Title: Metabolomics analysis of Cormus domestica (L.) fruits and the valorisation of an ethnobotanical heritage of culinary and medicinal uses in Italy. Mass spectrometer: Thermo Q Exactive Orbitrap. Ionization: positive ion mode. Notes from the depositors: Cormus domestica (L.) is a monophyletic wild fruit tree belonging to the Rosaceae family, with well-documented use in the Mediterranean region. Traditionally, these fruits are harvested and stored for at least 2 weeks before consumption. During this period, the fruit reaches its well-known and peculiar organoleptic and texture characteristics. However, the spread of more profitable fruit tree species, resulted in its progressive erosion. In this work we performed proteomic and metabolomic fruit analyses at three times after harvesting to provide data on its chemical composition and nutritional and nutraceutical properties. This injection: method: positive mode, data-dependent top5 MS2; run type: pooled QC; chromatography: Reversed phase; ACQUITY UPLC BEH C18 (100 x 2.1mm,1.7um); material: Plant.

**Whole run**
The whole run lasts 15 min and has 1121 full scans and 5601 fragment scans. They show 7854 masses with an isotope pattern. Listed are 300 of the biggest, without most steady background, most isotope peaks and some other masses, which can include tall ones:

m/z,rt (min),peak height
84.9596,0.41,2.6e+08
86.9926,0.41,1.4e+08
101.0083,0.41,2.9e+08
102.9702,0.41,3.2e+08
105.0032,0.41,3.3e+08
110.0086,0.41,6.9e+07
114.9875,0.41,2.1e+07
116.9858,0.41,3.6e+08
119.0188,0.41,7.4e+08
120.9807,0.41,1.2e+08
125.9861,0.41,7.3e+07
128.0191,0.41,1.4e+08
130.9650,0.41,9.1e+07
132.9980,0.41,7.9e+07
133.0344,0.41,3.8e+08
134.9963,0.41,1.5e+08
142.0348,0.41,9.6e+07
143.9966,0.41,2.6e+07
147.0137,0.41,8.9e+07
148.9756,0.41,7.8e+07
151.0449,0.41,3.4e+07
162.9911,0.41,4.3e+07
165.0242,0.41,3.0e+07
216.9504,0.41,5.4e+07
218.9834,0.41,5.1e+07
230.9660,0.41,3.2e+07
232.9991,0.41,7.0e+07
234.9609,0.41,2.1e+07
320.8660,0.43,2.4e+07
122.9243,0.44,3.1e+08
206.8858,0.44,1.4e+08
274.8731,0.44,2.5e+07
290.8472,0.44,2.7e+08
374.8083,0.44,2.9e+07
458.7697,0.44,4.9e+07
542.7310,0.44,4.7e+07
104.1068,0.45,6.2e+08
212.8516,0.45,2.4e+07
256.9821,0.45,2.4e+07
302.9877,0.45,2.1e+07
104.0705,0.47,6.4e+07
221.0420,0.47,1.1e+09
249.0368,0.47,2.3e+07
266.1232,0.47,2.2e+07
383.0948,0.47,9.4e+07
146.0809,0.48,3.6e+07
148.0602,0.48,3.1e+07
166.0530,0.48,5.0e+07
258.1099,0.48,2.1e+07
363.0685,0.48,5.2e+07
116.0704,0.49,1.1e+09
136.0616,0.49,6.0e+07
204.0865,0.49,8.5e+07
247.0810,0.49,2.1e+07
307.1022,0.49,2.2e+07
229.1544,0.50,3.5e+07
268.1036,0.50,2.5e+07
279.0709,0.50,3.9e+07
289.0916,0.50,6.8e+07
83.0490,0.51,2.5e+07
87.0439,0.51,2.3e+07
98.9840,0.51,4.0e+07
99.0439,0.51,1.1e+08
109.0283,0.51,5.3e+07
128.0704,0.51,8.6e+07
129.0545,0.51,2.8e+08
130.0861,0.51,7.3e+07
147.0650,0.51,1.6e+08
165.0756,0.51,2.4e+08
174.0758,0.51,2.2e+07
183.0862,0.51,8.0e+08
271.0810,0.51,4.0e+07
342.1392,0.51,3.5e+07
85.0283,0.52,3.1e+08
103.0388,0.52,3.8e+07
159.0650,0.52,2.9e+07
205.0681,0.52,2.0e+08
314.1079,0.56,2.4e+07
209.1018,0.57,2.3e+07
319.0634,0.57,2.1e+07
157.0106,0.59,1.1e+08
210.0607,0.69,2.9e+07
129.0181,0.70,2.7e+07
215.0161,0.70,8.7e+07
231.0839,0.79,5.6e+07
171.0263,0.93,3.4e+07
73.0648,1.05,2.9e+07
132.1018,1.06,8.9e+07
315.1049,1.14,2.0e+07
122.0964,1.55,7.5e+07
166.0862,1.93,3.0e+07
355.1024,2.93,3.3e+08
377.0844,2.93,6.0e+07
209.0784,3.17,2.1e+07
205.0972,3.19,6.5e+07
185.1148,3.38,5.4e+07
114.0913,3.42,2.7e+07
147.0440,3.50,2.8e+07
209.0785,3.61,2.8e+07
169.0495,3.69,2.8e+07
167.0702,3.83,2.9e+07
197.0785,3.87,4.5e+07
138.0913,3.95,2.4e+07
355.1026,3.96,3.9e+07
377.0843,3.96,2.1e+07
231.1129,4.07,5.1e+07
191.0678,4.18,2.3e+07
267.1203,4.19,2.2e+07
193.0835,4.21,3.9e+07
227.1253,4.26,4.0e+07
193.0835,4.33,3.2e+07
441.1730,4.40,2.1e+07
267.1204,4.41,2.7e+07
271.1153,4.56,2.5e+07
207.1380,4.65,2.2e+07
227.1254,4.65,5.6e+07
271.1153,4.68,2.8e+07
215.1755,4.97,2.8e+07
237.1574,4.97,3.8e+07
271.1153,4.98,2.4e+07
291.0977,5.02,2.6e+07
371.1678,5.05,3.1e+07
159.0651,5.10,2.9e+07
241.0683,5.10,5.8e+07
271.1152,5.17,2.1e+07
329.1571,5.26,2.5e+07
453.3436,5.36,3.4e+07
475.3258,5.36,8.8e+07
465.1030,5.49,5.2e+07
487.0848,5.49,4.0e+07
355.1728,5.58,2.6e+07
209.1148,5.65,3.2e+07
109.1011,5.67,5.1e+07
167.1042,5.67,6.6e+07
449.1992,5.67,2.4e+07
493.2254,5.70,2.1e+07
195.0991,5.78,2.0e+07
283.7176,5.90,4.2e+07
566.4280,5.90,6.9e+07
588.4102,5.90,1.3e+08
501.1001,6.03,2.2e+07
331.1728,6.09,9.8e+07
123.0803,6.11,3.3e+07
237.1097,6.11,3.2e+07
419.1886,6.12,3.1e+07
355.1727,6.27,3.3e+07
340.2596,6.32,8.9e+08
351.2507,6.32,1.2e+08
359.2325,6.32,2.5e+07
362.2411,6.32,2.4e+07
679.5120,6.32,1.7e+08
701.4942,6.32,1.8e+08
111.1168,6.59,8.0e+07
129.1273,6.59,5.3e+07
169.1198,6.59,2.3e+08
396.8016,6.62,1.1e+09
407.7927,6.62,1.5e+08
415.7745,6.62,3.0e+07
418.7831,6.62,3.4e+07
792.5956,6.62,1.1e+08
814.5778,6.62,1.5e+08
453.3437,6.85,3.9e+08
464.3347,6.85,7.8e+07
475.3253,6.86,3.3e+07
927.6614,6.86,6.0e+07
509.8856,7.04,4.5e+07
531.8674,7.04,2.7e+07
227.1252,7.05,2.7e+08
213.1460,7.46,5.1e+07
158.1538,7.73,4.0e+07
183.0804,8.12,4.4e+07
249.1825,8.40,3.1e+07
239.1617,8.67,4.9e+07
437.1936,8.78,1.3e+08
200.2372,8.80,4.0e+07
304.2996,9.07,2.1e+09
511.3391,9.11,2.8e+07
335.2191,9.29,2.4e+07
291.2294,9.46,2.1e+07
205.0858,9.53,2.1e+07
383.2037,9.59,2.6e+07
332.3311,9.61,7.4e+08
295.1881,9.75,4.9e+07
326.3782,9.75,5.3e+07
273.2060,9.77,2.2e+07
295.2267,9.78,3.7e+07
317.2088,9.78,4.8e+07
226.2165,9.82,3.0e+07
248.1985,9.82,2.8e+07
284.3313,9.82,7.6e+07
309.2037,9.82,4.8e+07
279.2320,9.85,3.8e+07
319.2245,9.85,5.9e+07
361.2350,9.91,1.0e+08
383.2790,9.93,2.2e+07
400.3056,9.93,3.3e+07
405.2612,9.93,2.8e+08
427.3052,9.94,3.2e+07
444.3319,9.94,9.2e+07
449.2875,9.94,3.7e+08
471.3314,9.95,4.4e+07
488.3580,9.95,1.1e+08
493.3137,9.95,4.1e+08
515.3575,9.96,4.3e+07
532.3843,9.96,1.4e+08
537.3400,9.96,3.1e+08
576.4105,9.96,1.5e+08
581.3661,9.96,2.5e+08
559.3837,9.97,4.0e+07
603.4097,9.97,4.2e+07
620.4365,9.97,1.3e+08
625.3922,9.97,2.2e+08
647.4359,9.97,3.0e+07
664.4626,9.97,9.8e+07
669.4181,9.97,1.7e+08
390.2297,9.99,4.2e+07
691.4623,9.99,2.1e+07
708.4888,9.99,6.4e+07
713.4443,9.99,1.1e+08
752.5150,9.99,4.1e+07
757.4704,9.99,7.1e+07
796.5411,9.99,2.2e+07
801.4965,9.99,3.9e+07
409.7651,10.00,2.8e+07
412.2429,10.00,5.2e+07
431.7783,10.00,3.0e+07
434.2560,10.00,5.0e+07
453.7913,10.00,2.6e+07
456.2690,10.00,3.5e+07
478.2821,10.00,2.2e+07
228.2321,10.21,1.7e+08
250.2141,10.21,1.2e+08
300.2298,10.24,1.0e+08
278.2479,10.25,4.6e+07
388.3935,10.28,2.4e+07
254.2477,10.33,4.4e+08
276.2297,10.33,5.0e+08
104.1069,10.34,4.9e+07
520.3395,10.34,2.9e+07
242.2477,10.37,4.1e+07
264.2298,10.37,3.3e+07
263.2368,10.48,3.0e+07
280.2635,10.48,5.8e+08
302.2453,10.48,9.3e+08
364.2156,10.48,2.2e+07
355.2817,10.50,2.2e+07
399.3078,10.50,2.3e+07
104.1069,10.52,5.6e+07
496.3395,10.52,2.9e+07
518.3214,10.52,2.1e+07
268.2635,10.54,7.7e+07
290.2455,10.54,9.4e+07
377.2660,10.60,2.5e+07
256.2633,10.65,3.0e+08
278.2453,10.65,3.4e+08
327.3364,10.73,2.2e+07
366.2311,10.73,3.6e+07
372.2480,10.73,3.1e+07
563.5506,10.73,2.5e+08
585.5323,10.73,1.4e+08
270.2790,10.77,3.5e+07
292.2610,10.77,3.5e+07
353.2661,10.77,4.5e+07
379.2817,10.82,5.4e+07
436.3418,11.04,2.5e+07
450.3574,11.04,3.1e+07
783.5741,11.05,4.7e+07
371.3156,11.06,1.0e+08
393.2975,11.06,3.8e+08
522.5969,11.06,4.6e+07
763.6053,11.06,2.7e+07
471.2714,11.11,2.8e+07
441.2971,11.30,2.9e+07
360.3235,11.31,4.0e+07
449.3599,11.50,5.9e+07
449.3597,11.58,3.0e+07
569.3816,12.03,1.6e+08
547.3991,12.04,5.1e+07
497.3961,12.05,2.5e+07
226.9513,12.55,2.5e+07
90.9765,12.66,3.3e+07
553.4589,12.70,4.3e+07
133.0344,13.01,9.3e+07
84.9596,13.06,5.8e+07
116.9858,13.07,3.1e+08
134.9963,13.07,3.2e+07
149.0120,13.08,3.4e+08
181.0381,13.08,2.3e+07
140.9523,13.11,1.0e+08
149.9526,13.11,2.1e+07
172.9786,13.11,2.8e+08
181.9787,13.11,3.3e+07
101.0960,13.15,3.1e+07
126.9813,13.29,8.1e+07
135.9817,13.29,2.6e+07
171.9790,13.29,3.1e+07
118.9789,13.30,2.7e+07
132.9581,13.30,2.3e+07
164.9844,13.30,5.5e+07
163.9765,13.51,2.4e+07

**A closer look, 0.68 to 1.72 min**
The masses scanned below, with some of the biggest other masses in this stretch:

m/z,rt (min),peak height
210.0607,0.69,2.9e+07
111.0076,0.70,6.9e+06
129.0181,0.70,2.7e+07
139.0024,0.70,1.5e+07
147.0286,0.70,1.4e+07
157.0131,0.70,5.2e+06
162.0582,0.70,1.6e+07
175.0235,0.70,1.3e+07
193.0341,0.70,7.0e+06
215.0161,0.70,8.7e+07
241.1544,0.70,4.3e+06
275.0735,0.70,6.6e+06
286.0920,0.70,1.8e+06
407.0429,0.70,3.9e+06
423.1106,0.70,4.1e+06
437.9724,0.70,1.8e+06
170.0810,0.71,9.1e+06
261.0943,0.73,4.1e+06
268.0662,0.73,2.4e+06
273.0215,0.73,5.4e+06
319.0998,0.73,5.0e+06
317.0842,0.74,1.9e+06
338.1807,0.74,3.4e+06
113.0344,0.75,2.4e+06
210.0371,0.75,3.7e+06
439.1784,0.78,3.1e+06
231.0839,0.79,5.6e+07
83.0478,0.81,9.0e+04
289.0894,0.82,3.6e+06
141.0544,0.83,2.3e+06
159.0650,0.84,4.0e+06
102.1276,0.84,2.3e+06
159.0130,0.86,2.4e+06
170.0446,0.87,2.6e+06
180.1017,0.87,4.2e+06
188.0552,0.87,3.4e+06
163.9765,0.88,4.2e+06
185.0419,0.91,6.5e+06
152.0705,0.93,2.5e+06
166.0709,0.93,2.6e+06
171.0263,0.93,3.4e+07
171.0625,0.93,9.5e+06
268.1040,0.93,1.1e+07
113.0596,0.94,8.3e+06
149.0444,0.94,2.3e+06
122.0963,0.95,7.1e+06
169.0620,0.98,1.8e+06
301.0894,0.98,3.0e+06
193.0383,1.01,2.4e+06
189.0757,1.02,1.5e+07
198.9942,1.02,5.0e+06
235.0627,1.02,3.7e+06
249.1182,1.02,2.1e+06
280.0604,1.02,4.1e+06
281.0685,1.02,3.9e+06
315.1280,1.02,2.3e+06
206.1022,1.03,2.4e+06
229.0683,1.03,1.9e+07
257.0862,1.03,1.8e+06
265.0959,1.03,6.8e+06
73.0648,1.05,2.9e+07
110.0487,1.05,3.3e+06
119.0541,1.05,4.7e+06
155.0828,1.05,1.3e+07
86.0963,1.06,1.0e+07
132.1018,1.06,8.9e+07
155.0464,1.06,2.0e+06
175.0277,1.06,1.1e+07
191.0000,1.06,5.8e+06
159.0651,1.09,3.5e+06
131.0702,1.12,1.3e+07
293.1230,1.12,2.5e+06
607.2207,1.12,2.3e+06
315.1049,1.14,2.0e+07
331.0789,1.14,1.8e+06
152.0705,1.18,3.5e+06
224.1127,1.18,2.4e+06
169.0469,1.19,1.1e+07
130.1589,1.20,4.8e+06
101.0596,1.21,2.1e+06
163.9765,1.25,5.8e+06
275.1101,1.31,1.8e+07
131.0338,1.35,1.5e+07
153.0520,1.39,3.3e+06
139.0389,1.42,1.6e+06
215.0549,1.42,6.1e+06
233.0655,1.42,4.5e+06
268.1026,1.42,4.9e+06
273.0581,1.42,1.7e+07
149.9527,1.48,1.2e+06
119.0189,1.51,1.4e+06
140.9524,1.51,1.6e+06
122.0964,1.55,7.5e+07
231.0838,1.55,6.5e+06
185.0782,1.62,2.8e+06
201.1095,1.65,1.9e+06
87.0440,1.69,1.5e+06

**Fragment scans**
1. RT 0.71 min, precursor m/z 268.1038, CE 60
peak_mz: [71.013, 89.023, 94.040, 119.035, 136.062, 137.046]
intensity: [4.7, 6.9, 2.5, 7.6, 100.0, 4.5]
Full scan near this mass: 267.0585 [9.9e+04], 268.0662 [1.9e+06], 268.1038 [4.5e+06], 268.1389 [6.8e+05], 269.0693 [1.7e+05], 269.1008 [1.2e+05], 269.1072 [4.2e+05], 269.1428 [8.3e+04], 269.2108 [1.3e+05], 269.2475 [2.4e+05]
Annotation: [M+H]+ of C10H13N5O4; a weak lead is Adenosine, Nc1ncnc2c1ncn2C1OC(CO)C(O)C1O or something close to it. Estimated probability 0.66. Likely class: Purine nucleosides.
Peaks: 137.046 C5H5N4O+ | 136.062 C5H6N5+ | 119.035 C5H3N4+ | 89.023 C3H5O3+ | 71.013 C3H3O2+
Candidates for C10H13N5O4 [M+H]+, with the chance of each: Adenosine, Nc1ncnc2c1ncn2C1OC(CO)C(O)C1O 0.47 | other 0.53

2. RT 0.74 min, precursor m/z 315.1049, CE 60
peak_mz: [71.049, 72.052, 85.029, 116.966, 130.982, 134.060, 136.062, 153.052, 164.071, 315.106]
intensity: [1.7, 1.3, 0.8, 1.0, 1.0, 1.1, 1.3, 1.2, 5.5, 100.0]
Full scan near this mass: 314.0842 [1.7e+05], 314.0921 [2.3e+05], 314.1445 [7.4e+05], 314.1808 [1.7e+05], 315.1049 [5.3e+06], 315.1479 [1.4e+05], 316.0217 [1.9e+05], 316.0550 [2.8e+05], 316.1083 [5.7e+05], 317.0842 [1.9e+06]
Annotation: Ion formula probably C12H20NaO8+. A better scan would help confirm this.

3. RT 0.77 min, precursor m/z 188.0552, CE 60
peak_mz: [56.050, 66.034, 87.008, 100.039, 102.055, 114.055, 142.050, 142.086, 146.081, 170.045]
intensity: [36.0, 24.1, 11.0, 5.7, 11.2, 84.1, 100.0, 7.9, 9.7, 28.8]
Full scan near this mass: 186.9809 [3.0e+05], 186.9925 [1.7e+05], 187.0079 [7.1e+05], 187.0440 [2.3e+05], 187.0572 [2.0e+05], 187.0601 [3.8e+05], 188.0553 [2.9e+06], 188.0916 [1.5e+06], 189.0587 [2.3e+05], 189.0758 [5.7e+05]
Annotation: Ion formula C7H10NO5+; adduct and structure open. Estimated probability 1.00. Likely class: Carboxylic acids and derivatives.
Peaks: 170.045 C7H8NO4+ (loss of H2O) | 142.050 C6H8NO3+ (loss of CH2O2) | 114.055 C5H8NO2+ (loss of C2H2O3) | 102.055 C4H8NO2+ (loss of C3H2O3) | 100.039 C4H6NO2+ (loss of C3H4O3) | 87.008 C3H3O3+ | 66.034 C4H4N+ | 56.050 C3H6N+

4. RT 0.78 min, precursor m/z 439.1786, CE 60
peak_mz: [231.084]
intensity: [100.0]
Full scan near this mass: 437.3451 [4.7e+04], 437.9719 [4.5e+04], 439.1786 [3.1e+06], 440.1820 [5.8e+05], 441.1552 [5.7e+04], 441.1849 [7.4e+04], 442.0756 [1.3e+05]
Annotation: Ion C16H32NaO12+, likely [2M+Na]+ of C8H16O6; structure open. This ion alone may not settle the call. Estimated probability 0.79.
Peaks: 231.084 C8H16NaO6+

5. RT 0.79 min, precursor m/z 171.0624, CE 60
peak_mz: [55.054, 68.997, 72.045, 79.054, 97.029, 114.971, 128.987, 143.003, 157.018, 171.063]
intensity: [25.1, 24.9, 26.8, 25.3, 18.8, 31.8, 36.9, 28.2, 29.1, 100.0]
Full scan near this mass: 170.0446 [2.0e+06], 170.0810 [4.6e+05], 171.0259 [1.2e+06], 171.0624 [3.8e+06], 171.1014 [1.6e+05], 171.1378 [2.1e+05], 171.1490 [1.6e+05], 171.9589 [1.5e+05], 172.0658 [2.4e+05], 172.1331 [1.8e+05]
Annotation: Ion formula probably C6H12NaO4+. This ion alone may not settle the call.

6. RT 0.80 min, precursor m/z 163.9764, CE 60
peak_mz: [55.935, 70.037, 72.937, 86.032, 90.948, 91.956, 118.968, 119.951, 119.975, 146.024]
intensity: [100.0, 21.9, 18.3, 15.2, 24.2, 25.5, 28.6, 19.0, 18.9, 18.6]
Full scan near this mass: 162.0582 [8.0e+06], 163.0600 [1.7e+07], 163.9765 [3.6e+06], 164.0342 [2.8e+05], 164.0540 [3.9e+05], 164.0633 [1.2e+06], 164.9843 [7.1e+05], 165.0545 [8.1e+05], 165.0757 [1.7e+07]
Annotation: Reads as inorganic or metal-containing ion. Estimated probability 0.80.

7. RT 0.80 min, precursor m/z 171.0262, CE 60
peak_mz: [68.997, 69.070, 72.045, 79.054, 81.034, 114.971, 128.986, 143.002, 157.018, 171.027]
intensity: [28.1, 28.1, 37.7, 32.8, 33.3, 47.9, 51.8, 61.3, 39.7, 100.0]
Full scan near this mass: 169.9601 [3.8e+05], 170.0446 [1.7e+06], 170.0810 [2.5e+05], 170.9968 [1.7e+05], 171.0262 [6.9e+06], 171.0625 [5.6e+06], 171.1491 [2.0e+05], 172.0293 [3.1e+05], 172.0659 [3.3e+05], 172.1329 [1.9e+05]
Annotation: Ion formula probably C5H8NaO5+. Some main peaks are unassigned, so the spectrum may be mixed.

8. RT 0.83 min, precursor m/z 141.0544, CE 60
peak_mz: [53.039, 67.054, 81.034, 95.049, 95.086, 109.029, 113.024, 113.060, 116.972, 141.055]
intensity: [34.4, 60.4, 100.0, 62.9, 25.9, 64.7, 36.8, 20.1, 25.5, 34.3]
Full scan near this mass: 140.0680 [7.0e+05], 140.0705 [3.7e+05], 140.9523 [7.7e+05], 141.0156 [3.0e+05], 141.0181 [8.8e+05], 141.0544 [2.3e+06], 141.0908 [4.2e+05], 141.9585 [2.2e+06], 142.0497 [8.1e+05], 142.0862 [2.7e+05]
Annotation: Ion C7H9O3+, likely [M+H]+ of C7H8O3; structure open. Estimated probability 0.77. The spectrum may be mixed.
Peaks: 141.055 C7H9O3+ precursor | 113.060 C6H9O2+ (loss of CO) | 113.024 C5H5O3+ (loss of C2H4) | 109.029 C6H5O2+ (loss of CH4O) | 95.049 C6H7O+ (loss of CH2O2) | 81.034 C5H5O+ (loss of C2H4O2) | 67.054 C5H7+ (loss of C2H2O3) | 53.039 C4H5+ (loss of C3H4O3)

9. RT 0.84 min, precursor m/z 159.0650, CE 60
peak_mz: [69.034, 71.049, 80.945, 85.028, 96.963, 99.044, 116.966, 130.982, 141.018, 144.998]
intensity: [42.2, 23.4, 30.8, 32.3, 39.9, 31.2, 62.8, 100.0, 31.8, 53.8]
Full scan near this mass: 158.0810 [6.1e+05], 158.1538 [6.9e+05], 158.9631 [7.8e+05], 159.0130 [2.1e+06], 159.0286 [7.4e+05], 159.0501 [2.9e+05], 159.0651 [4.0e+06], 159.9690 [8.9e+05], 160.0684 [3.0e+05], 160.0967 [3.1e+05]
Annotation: Ion formula probably C7H11O4+. Some main peaks are unassigned, so the spectrum may be mixed. The spectrum may be mixed.

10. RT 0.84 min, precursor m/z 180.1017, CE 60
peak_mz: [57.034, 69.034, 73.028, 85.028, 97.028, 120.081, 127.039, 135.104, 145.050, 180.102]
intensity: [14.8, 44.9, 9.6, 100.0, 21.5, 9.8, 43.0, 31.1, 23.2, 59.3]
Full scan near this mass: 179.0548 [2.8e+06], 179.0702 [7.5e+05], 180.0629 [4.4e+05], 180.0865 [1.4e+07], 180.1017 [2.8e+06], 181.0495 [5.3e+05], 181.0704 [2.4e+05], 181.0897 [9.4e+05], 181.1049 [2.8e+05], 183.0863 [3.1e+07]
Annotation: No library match. Formula: undetermined. Fragments with one fitting formula: 120.081 C8H10N+, 97.028 C5H5O2+, 85.028 C4H5O2+, 73.028 C3H5O2+, 69.034 C4H5O+, 57.034 C3H5O+. The spectrum may be mixed.

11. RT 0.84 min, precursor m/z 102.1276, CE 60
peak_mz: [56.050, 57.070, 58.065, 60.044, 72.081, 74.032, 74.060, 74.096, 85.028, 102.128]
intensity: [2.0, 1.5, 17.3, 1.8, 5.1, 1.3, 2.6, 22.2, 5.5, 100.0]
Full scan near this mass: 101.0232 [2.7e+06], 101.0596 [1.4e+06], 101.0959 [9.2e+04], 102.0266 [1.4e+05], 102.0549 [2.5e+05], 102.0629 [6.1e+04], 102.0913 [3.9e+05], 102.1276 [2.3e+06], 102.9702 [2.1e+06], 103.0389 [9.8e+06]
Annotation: Ion C6H16N+, likely [M+H]+ of C6H15N; structure open. Estimated probability 0.89. Likely class: Organonitrogen compounds.
Peaks: 102.128 C6H16N+ precursor | 74.096 C4H12N+ (loss of C2H4) | 72.081 C4H10N+ (loss of C2H6) | 58.065 C3H8N+ (loss of C3H8) | 57.070 C4H9+ (loss of C2H7N)
Candidates for C6H15N [M+H]+, with the chance of each: Triethylamine, CCN(CC)CC 0.55 | other 0.45

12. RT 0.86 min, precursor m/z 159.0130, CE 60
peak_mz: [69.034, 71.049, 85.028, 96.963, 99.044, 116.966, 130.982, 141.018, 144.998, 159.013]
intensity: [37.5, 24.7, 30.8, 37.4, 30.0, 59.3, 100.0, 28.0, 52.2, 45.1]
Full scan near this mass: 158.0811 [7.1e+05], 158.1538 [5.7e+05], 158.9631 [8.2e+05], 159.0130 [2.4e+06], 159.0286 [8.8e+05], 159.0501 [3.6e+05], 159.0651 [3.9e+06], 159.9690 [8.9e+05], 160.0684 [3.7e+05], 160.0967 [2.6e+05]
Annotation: Reads as inorganic or metal-containing ion. A better scan would help confirm this. Estimated probability 0.78. The spectrum may be mixed.

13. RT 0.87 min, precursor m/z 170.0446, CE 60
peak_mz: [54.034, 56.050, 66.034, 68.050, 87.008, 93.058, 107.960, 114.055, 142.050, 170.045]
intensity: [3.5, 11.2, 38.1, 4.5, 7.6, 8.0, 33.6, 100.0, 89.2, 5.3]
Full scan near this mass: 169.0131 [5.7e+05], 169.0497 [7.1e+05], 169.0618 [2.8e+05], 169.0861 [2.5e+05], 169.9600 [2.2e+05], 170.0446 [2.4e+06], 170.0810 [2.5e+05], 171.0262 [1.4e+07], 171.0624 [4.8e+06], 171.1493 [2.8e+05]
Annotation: Ion formula C7H8NO4+; adduct and structure open. Estimated probability 1.00.
Peaks: 170.045 C7H8NO4+ precursor | 142.050 C6H8NO3+ (loss of CO) | 114.055 C5H8NO2+ (loss of C2O2) | 87.008 C3H3O3+ (loss of C4H5NO) | 68.050 C4H6N+ | 66.034 C4H4N+ | 56.050 C3H6N+

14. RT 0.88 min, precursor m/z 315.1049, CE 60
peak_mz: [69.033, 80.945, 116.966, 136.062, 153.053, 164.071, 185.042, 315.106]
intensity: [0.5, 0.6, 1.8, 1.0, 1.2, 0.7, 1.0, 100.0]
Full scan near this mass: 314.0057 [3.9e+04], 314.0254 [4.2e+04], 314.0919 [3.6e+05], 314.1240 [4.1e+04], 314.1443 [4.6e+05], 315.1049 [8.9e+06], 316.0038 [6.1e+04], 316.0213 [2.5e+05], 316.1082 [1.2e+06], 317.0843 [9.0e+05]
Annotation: Ion C12H20NaO8+, likely [M+Na]+ of C12H20O8; structure open.

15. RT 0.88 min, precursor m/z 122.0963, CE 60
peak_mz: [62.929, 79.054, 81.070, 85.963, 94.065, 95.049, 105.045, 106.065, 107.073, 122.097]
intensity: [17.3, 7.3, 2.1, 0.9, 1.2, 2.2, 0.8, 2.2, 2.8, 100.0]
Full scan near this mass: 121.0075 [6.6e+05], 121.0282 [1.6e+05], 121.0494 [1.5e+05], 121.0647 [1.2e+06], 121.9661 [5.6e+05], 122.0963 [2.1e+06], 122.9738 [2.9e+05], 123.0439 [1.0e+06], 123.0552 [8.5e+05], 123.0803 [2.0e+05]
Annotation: Ion C8H12N+, likely [M+H]+ of C8H11N; structure open.

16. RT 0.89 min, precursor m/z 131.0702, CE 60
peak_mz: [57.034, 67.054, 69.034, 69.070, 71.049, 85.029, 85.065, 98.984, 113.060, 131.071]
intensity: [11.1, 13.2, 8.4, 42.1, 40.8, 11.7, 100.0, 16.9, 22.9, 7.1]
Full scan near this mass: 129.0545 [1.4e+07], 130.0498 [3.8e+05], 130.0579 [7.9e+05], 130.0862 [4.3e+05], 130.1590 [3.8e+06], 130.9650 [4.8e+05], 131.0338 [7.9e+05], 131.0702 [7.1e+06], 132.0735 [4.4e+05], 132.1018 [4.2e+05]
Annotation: Ion C6H11O3+, likely [M+H]+ of C6H10O3; structure open. Estimated probability 0.97.
Peaks: 131.071 C6H11O3+ precursor | 113.060 C6H9O2+ (loss of H2O) | 85.065 C5H9O+ (loss of CH2O2) | 85.029 C4H5O2+ (loss of C2H6O) | 71.049 C4H7O+ (loss of C2H4O2) | 69.070 C5H9+ (loss of CH2O3) | 69.034 C4H5O+ (loss of C2H6O2) | 67.054 C5H7+ (loss of CH2O2 + H2O) | 57.034 C3H5O+ (loss of C3H6O2)
Candidates for C6H10O3 [M+H]+, with the chance of each: Mevalolactone, CC1(O)CCOC(=O)C1 0.27 | 3,4,5,6-Tetrahydro-4-hydroxy-6-methyl-2H-pyran-2-one, CC1CC(O)CC(=O)O1 0.14 | 6-hydroxy-4-methyloxan-2-one, CC1CC(=O)OC(O)C1 0.05 | 5-hydroxy-6-methyloxan-2-one, CC1OC(=O)CCC1O 0.03 | other 0.51

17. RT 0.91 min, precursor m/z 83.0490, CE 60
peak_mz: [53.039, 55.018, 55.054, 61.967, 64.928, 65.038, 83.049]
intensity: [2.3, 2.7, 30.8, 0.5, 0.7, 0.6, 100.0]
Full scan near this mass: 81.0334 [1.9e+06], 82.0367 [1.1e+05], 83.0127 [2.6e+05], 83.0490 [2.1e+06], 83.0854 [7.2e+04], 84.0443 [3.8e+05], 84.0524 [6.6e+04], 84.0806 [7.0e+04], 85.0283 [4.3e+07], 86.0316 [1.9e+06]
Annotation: Ion formula C5H7O+; adduct and structure open. Estimated probability 1.00.
Peaks: 83.049 C5H7O+ precursor | 55.054 C4H7+ (loss of CO) | 55.018 C3H3O+ (loss of C2H4) | 53.039 C4H5+ (loss of CH2O)

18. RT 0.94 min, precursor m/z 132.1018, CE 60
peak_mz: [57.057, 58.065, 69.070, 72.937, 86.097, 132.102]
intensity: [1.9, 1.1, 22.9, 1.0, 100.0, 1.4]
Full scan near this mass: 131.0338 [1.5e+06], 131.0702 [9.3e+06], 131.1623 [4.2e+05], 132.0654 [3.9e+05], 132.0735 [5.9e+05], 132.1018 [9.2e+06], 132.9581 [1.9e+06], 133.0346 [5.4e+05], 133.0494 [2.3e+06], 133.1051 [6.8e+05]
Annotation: Likely Isoleucine, CCC(C)C(N)C(=O)O or a close isomer (C6H13NO2, [M+H]+). Estimated probability 0.83. Likely class: Carboxylic acids and derivatives.
Peaks: 132.102 C6H14NO2+ precursor | 86.097 C5H12N+ (loss of CH2O2) | 69.070 C5H9+ (loss of CH5NO2)

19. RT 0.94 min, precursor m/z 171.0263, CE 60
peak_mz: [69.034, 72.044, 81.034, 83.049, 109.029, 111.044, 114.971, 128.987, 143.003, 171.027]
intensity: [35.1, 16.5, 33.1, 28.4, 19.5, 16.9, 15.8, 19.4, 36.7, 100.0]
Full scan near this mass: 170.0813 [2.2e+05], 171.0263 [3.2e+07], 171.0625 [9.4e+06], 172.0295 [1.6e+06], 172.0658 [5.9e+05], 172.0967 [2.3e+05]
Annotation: Ion formula C5H8NaO5+; adduct and structure open.

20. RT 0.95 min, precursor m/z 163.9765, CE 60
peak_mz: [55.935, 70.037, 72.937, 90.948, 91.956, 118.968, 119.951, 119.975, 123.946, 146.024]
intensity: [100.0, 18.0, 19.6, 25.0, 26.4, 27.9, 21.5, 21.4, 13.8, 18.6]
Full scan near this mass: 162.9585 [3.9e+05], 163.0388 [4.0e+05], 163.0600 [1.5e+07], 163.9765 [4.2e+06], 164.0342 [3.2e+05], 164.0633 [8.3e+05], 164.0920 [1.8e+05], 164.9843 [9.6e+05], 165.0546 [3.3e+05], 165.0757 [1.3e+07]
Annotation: Reads as inorganic or metal-containing ion. Estimated probability 0.80.

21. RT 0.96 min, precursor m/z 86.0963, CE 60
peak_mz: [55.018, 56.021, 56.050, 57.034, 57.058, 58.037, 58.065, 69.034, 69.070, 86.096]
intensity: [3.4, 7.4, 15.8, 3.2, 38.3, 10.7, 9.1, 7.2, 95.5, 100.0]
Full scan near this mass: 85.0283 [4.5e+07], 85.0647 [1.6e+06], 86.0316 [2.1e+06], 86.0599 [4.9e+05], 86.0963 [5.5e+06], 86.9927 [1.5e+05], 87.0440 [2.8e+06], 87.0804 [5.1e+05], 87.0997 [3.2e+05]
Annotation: Appears at about the same time as scan 18, which has this ion among its fragments, so it may be a piece formed before the scan. Going by this scan only: Ion formula C5H12N+; adduct and structure open. Estimated probability 0.99.
Peaks: 86.096 C5H12N+ precursor | 69.070 C5H9+ (loss of NH3) | 58.065 C3H8N+ (loss of C2H4) | 56.050 C3H6N+ (loss of C2H6)

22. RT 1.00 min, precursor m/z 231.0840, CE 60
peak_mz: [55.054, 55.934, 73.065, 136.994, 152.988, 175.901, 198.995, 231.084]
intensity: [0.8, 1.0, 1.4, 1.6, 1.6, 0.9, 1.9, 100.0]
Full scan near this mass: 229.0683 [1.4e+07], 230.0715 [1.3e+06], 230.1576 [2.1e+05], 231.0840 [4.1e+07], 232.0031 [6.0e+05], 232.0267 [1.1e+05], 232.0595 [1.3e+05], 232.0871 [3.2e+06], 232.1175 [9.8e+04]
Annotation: This mass peaks at the same time as that of scan 4, and together they fit one molecule, C8H16O6, as [2M+Na]+ there and [M+Na]+ here. So this ion is probably C8H16NaO6+.

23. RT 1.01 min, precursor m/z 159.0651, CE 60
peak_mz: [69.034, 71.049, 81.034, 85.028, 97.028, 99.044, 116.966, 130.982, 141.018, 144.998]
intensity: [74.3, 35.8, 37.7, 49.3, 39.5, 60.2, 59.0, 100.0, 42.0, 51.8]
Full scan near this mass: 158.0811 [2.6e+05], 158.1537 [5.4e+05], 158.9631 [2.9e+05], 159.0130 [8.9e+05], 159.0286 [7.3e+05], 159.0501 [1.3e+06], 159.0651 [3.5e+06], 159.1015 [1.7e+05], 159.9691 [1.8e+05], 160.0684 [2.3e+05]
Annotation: Ion formula C7H11O4+; adduct and structure open. Estimated probability 0.99. The spectrum may be mixed.
Peaks: 99.044 C5H7O2+ (loss of C2H4O2) | 97.028 C5H5O2+ (loss of C2H6O2) | 85.028 C4H5O2+ (loss of C3H6O2) | 81.034 C5H5O+ (loss of C2H6O3) | 71.049 C4H7O+ (loss of C3H4O3) | 69.034 C4H5O+ (loss of C3H6O3)

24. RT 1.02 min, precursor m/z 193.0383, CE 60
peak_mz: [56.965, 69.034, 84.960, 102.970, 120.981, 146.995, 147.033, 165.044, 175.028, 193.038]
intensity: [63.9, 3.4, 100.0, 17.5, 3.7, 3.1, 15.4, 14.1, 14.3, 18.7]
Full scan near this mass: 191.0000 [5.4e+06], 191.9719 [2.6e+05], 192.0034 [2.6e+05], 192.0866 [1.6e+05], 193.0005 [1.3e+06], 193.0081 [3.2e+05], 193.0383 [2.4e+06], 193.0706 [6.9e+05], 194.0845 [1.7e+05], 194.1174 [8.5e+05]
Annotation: Reads as calcium adduct ion (CaC5H13O5+). Estimated probability 0.75. The spectrum may be mixed.

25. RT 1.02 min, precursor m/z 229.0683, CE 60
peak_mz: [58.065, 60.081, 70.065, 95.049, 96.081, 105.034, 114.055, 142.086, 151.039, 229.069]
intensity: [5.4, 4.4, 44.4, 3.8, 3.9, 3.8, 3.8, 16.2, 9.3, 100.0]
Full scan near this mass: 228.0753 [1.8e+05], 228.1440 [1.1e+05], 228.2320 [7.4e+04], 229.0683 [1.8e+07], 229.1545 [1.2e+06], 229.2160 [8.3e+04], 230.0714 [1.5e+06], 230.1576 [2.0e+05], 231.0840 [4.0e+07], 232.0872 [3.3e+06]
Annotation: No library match. Formula: undetermined. Fragments with one fitting formula: 70.065 C4H8N+, 58.065 C3H8N+.

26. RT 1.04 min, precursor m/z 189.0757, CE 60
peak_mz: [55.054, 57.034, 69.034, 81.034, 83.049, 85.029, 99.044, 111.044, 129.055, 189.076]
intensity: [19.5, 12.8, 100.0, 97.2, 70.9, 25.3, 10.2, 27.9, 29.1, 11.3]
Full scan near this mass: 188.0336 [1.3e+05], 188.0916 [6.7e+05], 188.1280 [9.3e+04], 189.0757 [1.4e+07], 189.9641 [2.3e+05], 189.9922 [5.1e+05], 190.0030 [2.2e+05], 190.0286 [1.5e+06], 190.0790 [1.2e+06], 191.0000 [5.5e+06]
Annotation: Ion formula C8H13O5+; adduct and structure open. Estimated probability 1.00.
Peaks: 189.076 C8H13O5+ precursor | 129.055 C6H9O3+ (loss of C2H4O2) | 111.044 C6H7O2+ (loss of C2H6O3) | 99.044 C5H7O2+ (loss of C3H6O3) | 85.029 C4H5O2+ | 83.049 C5H7O+ | 81.034 C5H5O+ | 69.034 C4H5O+ | 57.034 C3H5O+ | 55.054 C4H7+

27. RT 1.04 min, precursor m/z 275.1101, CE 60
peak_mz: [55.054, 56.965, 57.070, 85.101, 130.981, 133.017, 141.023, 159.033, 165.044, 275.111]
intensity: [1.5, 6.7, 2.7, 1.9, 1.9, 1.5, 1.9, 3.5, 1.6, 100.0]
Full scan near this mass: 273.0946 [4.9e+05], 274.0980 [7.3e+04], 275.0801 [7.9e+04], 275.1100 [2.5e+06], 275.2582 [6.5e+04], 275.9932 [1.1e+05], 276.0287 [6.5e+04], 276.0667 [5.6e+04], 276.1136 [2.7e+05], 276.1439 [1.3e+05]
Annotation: Ion formula probably C10H20NaO7+. A better scan would help confirm this.

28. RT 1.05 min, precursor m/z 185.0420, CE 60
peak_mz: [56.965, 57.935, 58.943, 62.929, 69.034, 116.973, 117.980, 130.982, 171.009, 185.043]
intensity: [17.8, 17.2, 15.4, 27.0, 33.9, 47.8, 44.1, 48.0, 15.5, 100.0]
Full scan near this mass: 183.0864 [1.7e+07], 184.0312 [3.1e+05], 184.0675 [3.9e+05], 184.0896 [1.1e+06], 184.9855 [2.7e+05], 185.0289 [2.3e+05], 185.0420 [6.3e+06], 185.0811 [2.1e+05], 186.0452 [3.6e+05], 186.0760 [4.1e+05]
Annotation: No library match. Formula: undetermined. Fragments with one fitting formula: 69.034 C4H5O+.

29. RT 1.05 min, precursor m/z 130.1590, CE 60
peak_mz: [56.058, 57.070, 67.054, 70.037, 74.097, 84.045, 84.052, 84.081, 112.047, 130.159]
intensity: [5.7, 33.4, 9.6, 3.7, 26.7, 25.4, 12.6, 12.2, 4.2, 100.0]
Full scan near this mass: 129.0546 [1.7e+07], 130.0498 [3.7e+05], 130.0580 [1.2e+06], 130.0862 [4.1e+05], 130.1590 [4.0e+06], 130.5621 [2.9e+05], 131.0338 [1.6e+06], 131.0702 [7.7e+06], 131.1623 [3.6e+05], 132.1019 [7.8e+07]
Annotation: Ion formula C8H20N+; adduct and structure open.

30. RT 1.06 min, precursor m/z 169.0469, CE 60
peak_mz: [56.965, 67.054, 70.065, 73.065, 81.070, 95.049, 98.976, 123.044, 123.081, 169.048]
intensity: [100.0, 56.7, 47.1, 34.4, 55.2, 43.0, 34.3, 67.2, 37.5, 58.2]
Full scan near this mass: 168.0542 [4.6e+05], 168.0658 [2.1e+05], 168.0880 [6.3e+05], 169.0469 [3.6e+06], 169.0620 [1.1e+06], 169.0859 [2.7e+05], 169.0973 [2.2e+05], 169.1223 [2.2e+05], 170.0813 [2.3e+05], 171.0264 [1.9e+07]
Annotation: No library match. Formula: undetermined. Fragments with one fitting formula: 73.065 C4H9O+, 67.054 C5H7+.

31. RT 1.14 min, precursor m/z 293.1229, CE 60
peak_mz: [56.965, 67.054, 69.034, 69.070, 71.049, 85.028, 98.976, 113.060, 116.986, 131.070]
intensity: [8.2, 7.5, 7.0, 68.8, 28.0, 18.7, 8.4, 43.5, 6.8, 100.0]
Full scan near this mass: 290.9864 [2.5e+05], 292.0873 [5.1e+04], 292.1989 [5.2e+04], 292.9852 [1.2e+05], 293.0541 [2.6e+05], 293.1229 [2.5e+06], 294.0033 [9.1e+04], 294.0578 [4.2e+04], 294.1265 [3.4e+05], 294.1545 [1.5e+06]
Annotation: This mass peaks at the same time as that of scan 14, and together they fit one molecule, C12H20O8, as [M+Na]+ there and [M+H]+ here. So this ion is probably C12H21O8+.
Peaks: 131.070 C6H11O3+ | 113.060 C6H9O2+ | 85.028 C4H5O2+ | 71.049 C4H7O+ | 69.070 C5H9+ | 69.034 C4H5O+ | 67.054 C5H7+

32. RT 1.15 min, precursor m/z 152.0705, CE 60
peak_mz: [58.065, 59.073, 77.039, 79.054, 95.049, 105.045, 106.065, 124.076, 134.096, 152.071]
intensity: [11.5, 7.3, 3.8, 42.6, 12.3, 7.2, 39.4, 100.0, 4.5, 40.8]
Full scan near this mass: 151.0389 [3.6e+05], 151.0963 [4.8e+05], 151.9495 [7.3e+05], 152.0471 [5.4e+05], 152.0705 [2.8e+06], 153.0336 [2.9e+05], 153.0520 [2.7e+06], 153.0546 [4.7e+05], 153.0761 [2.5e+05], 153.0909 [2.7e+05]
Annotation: Level 3: related to the [M+H]+ ion of Atranol, Cc1cc(O)c(C=O)c(O)c1, with +HN -O (-0.9840 Da). Formula C8H9NO2, [M+H]+. Probably O replaced by NH (such as acid to amide); the site is not known. The link is tentative.
Peaks: 152.071 C8H10NO2+ precursor | 124.076 C7H10NO+ (loss of CO) | 106.065 C7H8N+ (loss of CH2O2) | 95.049 C6H7O+ (loss of C2H3NO) | 79.054 C6H7+ (loss of C2H3NO2) | 77.039 C6H5+ (loss of C2H5NO2)

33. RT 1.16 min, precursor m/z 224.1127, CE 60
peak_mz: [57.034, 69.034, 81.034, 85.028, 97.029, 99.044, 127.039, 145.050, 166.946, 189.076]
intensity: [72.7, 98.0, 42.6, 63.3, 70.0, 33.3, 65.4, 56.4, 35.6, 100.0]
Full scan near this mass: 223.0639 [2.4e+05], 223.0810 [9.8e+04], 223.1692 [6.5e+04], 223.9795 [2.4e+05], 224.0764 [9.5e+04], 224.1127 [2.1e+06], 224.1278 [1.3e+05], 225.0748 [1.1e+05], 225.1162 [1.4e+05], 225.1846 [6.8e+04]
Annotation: Ion formula C8H18NO6+; adduct and structure open. Estimated probability 1.00.
Peaks: 189.076 C8H13O5+ (loss of H2O + NH3) | 145.050 C6H9O4+ | 127.039 C6H7O3+ | 99.044 C5H7O2+ | 97.029 C5H5O2+ | 85.028 C4H5O2+ | 81.034 C5H5O+ | 69.034 C4H5O+ | 57.034 C3H5O+

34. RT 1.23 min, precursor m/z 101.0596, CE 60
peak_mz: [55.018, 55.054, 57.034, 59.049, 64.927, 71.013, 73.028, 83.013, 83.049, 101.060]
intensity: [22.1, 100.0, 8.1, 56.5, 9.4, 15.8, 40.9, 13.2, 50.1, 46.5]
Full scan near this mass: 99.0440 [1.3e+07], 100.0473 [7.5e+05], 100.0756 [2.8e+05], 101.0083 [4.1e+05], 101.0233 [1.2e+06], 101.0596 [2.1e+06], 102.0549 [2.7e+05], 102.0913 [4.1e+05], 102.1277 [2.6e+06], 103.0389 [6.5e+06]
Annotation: Ion C5H9O2+, likely [M+H]+ of C5H8O2; structure open. Estimated probability 0.97.
Peaks: 101.060 C5H9O2+ precursor | 83.049 C5H7O+ (loss of H2O) | 73.028 C3H5O2+ (loss of C2H4) | 71.013 C3H3O2+ (loss of C2H6) | 59.049 C3H7O+ (loss of C2H2O) | 57.034 C3H5O+ (loss of C2H4O) | 55.054 C4H7+ (loss of CH2O2) | 55.018 C3H3O+ (loss of C2H6O)

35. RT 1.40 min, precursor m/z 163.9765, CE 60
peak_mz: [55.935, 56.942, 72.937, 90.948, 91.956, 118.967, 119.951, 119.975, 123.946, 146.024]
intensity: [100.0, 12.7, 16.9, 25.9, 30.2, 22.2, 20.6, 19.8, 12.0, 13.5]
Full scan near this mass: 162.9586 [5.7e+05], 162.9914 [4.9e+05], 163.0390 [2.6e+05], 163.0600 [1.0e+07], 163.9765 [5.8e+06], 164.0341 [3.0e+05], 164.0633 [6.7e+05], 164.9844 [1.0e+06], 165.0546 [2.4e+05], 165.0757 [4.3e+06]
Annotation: Reads as inorganic or metal-containing ion. Estimated probability 0.80.

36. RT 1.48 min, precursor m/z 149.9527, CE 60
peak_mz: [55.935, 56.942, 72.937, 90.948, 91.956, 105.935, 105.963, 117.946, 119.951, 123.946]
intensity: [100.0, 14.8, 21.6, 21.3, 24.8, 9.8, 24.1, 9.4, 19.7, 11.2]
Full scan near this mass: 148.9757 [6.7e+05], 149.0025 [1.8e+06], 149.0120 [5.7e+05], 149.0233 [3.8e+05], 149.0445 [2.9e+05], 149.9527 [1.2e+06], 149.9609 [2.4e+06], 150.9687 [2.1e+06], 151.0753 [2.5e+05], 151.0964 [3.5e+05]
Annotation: Reads as inorganic or metal-containing ion. Estimated probability 0.80. The spectrum may be mixed.

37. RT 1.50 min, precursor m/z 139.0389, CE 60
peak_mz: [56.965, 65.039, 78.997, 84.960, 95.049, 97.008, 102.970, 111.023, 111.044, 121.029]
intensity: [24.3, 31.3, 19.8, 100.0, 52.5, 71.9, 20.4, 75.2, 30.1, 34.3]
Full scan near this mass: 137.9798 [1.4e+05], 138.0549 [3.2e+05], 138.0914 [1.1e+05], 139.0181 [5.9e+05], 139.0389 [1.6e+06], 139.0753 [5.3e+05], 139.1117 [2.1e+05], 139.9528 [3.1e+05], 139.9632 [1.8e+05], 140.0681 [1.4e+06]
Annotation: Ion formula probably C7H7O3+. Some main peaks are unassigned, so the spectrum may be mixed. The spectrum may be mixed.

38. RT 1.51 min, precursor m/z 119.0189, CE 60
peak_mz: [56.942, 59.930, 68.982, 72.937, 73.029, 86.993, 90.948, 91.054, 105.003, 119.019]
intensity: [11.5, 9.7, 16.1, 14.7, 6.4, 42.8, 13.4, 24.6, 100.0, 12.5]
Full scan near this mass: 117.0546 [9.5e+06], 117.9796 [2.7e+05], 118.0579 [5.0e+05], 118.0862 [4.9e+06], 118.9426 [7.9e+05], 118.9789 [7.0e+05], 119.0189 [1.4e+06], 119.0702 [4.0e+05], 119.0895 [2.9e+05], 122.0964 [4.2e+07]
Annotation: Reads as magnesium adduct ion (MgC2H7O4+). Estimated probability 0.82. The spectrum may be mixed.

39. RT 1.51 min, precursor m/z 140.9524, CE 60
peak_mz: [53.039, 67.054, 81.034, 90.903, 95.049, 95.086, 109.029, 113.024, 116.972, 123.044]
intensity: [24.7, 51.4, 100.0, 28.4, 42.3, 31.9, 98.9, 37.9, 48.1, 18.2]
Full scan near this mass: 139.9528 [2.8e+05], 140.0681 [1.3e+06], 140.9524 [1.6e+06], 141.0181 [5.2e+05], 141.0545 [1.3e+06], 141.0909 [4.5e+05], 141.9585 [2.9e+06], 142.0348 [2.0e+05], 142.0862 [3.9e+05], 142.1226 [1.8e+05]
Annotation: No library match. Formula: undetermined. The spectrum may be mixed.

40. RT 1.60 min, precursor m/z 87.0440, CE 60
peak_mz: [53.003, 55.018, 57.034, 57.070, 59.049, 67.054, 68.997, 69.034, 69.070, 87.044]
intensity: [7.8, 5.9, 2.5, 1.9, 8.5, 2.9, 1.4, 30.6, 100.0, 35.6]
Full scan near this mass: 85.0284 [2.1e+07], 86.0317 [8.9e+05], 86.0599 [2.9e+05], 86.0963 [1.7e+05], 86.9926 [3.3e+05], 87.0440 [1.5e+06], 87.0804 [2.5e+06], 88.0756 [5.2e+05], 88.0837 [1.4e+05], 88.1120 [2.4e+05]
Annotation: Ion formula C4H7O2+; adduct and structure open. A better scan would help confirm this. Some main peaks are unassigned, so the spectrum may be mixed. The spectrum may be mixed.

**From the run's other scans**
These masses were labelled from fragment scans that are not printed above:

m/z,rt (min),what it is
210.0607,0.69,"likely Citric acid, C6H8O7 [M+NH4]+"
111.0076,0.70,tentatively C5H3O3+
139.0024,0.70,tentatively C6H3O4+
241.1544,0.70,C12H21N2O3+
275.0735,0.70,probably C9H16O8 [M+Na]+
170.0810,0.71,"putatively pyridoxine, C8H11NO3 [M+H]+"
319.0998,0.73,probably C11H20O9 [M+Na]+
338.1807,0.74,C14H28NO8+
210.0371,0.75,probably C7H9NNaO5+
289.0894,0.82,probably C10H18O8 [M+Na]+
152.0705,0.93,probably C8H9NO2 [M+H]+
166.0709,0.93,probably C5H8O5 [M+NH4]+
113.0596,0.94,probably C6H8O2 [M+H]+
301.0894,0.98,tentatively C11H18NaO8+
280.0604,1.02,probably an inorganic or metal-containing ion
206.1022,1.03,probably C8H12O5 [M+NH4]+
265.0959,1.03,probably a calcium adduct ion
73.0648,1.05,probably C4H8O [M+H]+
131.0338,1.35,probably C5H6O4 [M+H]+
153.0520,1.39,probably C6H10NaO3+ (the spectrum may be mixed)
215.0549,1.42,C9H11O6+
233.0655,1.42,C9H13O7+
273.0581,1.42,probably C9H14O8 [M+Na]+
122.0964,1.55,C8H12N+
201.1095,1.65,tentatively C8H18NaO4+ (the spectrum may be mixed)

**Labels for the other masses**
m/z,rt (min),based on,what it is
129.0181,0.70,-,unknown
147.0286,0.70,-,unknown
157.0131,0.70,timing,probably [M+H-2H2O]+ of the molecule that gives 210.0607 (likely Citric acid)
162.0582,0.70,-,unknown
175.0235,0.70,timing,probably [M+H-H2O]+ of the molecule that gives 210.0607 (likely Citric acid)
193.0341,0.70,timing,probably [M+H]+ of the molecule that gives 210.0607 (likely Citric acid)
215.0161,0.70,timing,probably [M+Na]+ of the molecule that gives 210.0607 (likely Citric acid)
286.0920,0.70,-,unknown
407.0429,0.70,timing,probably [2M+Na]+ of the molecule that gives 210.0607 (likely Citric acid)
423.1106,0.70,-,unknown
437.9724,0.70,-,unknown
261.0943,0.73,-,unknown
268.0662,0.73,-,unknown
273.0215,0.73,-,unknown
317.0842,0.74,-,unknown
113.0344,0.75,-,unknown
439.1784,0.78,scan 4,probably C8H16O6 [2M+Na]+
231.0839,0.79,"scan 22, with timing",probably [M+Na]+ of the molecule that gives 439.1784 (C8H16O6)
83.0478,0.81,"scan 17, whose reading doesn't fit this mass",unknown
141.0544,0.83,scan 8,probably C7H8O3 [M+H]+ (the spectrum may be mixed)
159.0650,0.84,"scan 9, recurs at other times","tentatively C7H11O4+ (the spectrum may be mixed) (perhaps background, or a peak's tail)"
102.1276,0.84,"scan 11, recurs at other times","probably C6H15N [M+H]+ (perhaps background, or a peak's tail)"
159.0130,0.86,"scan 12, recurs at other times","probably an inorganic or metal-containing ion (perhaps background, or a peak's tail)"
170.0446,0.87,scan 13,C7H8NO4+
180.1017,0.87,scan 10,unknown
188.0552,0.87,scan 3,C7H10NO5+
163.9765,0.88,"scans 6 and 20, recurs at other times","probably an inorganic or metal-containing ion (perhaps background, or a peak's tail)"
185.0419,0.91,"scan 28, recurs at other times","unknown (perhaps background, or a peak's tail)"
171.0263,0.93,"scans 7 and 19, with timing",probably [M+Na]+ of the molecule that gives 166.0709 (C5H8O5)
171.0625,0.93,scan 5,tentatively C6H12NaO4+
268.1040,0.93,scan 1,"tentatively Adenosine or an isomer, C10H13N5O4 [M+H]+"
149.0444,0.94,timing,probably [M+H]+ of the molecule that gives 166.0709 (C5H8O5)
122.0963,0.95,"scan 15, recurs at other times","probably C8H11N [M+H]+ (perhaps background, or a peak's tail)"
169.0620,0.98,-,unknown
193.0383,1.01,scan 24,probably a calcium adduct ion
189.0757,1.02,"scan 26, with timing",probably [M+H]+ of the molecule that gives 206.1022 (C8H12O5)
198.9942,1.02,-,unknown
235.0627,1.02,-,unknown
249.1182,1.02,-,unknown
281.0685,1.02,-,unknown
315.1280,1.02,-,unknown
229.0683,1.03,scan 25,unknown
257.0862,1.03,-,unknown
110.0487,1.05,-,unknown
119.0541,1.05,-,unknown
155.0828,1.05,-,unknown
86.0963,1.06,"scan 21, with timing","C5H12N+, probably an in-source fragment of the molecule that gives 132.1018 (likely Isoleucine or an isomer)"
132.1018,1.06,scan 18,"likely Isoleucine or an isomer, C6H13NO2 [M+H]+"
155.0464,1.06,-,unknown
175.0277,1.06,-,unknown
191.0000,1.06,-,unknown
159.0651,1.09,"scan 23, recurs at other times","C7H11O4+ (the spectrum may be mixed) (perhaps background, or a peak's tail)"
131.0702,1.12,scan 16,probably C6H10O3 [M+H]+
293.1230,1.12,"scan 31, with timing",probably [M+H]+ of the molecule that gives 315.1049 (C12H20O8)
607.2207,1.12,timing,probably [2M+Na]+ of the molecule that gives 315.1049 (C12H20O8)
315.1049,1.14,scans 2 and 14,probably C12H20O8 [M+Na]+
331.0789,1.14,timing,probably [M+K]+ of the molecule that gives 315.1049 (C12H20O8)
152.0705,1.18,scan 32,probably C8H9NO2 [M+H]+
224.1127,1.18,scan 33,C8H18NO6+
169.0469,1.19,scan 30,unknown
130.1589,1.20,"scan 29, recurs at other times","probably C8H20N+ (perhaps background, or a peak's tail)"
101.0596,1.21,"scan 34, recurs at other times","probably C5H8O2 [M+H]+ (perhaps background, or a peak's tail)"
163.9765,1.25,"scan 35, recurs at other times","probably an inorganic or metal-containing ion (perhaps background, or a peak's tail)"
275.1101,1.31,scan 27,tentatively C10H20NaO7+
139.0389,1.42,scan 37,tentatively C7H7O3+ (the spectrum may be mixed)
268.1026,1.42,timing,probably [M+NH4]+ of the molecule that gives 273.0581 (C9H14O8)
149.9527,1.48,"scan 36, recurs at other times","probably an inorganic or metal-containing ion (perhaps background, or a peak's tail)"
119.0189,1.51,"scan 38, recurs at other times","probably a magnesium adduct ion (perhaps background, or a peak's tail)"
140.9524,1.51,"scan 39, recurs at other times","unknown (perhaps background, or a peak's tail)"
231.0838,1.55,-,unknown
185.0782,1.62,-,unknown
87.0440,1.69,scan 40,probably C4H7O2+ (the spectrum may be mixed)

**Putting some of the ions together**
- At 0.69 min, 6 masses probably come from one molecule, likely Citric acid (C6H8O7): 210.0607 [M+NH4]+, 193.0341 [M+H]+, 215.0161 [M+Na]+, 175.0235 [M+H-H2O]+, 157.0131 [M+H-2H2O]+ and 407.0429 [2M+Na]+.
- At 0.78 min, 2 masses probably come from one molecule, C8H16O6: 439.1784 [2M+Na]+ and 231.0839 [M+Na]+.
- At 0.93 min, 3 masses probably come from one molecule, C5H8O5: 166.0709 [M+NH4]+, 149.0444 [M+H]+ and 171.0263 [M+Na]+.
- At 1.03 min, 2 masses probably come from one molecule, C8H12O5: 206.1022 [M+NH4]+ and 189.0757 [M+H]+.
- At 1.06 min, 2 masses probably come from one molecule, likely Isoleucine or an isomer (C6H13NO2): 132.1018 [M+H]+ and 86.0963 fragment.
- At 1.14 min, 4 masses probably come from one molecule, C12H20O8: 315.1049 [M+Na]+, 293.1230 [M+H]+, 331.0789 [M+K]+ and 607.2207 [2M+Na]+.
- At 1.42 min, 2 masses probably come from one molecule, C9H14O8: 273.0581 [M+Na]+ and 268.1026 [M+NH4]+.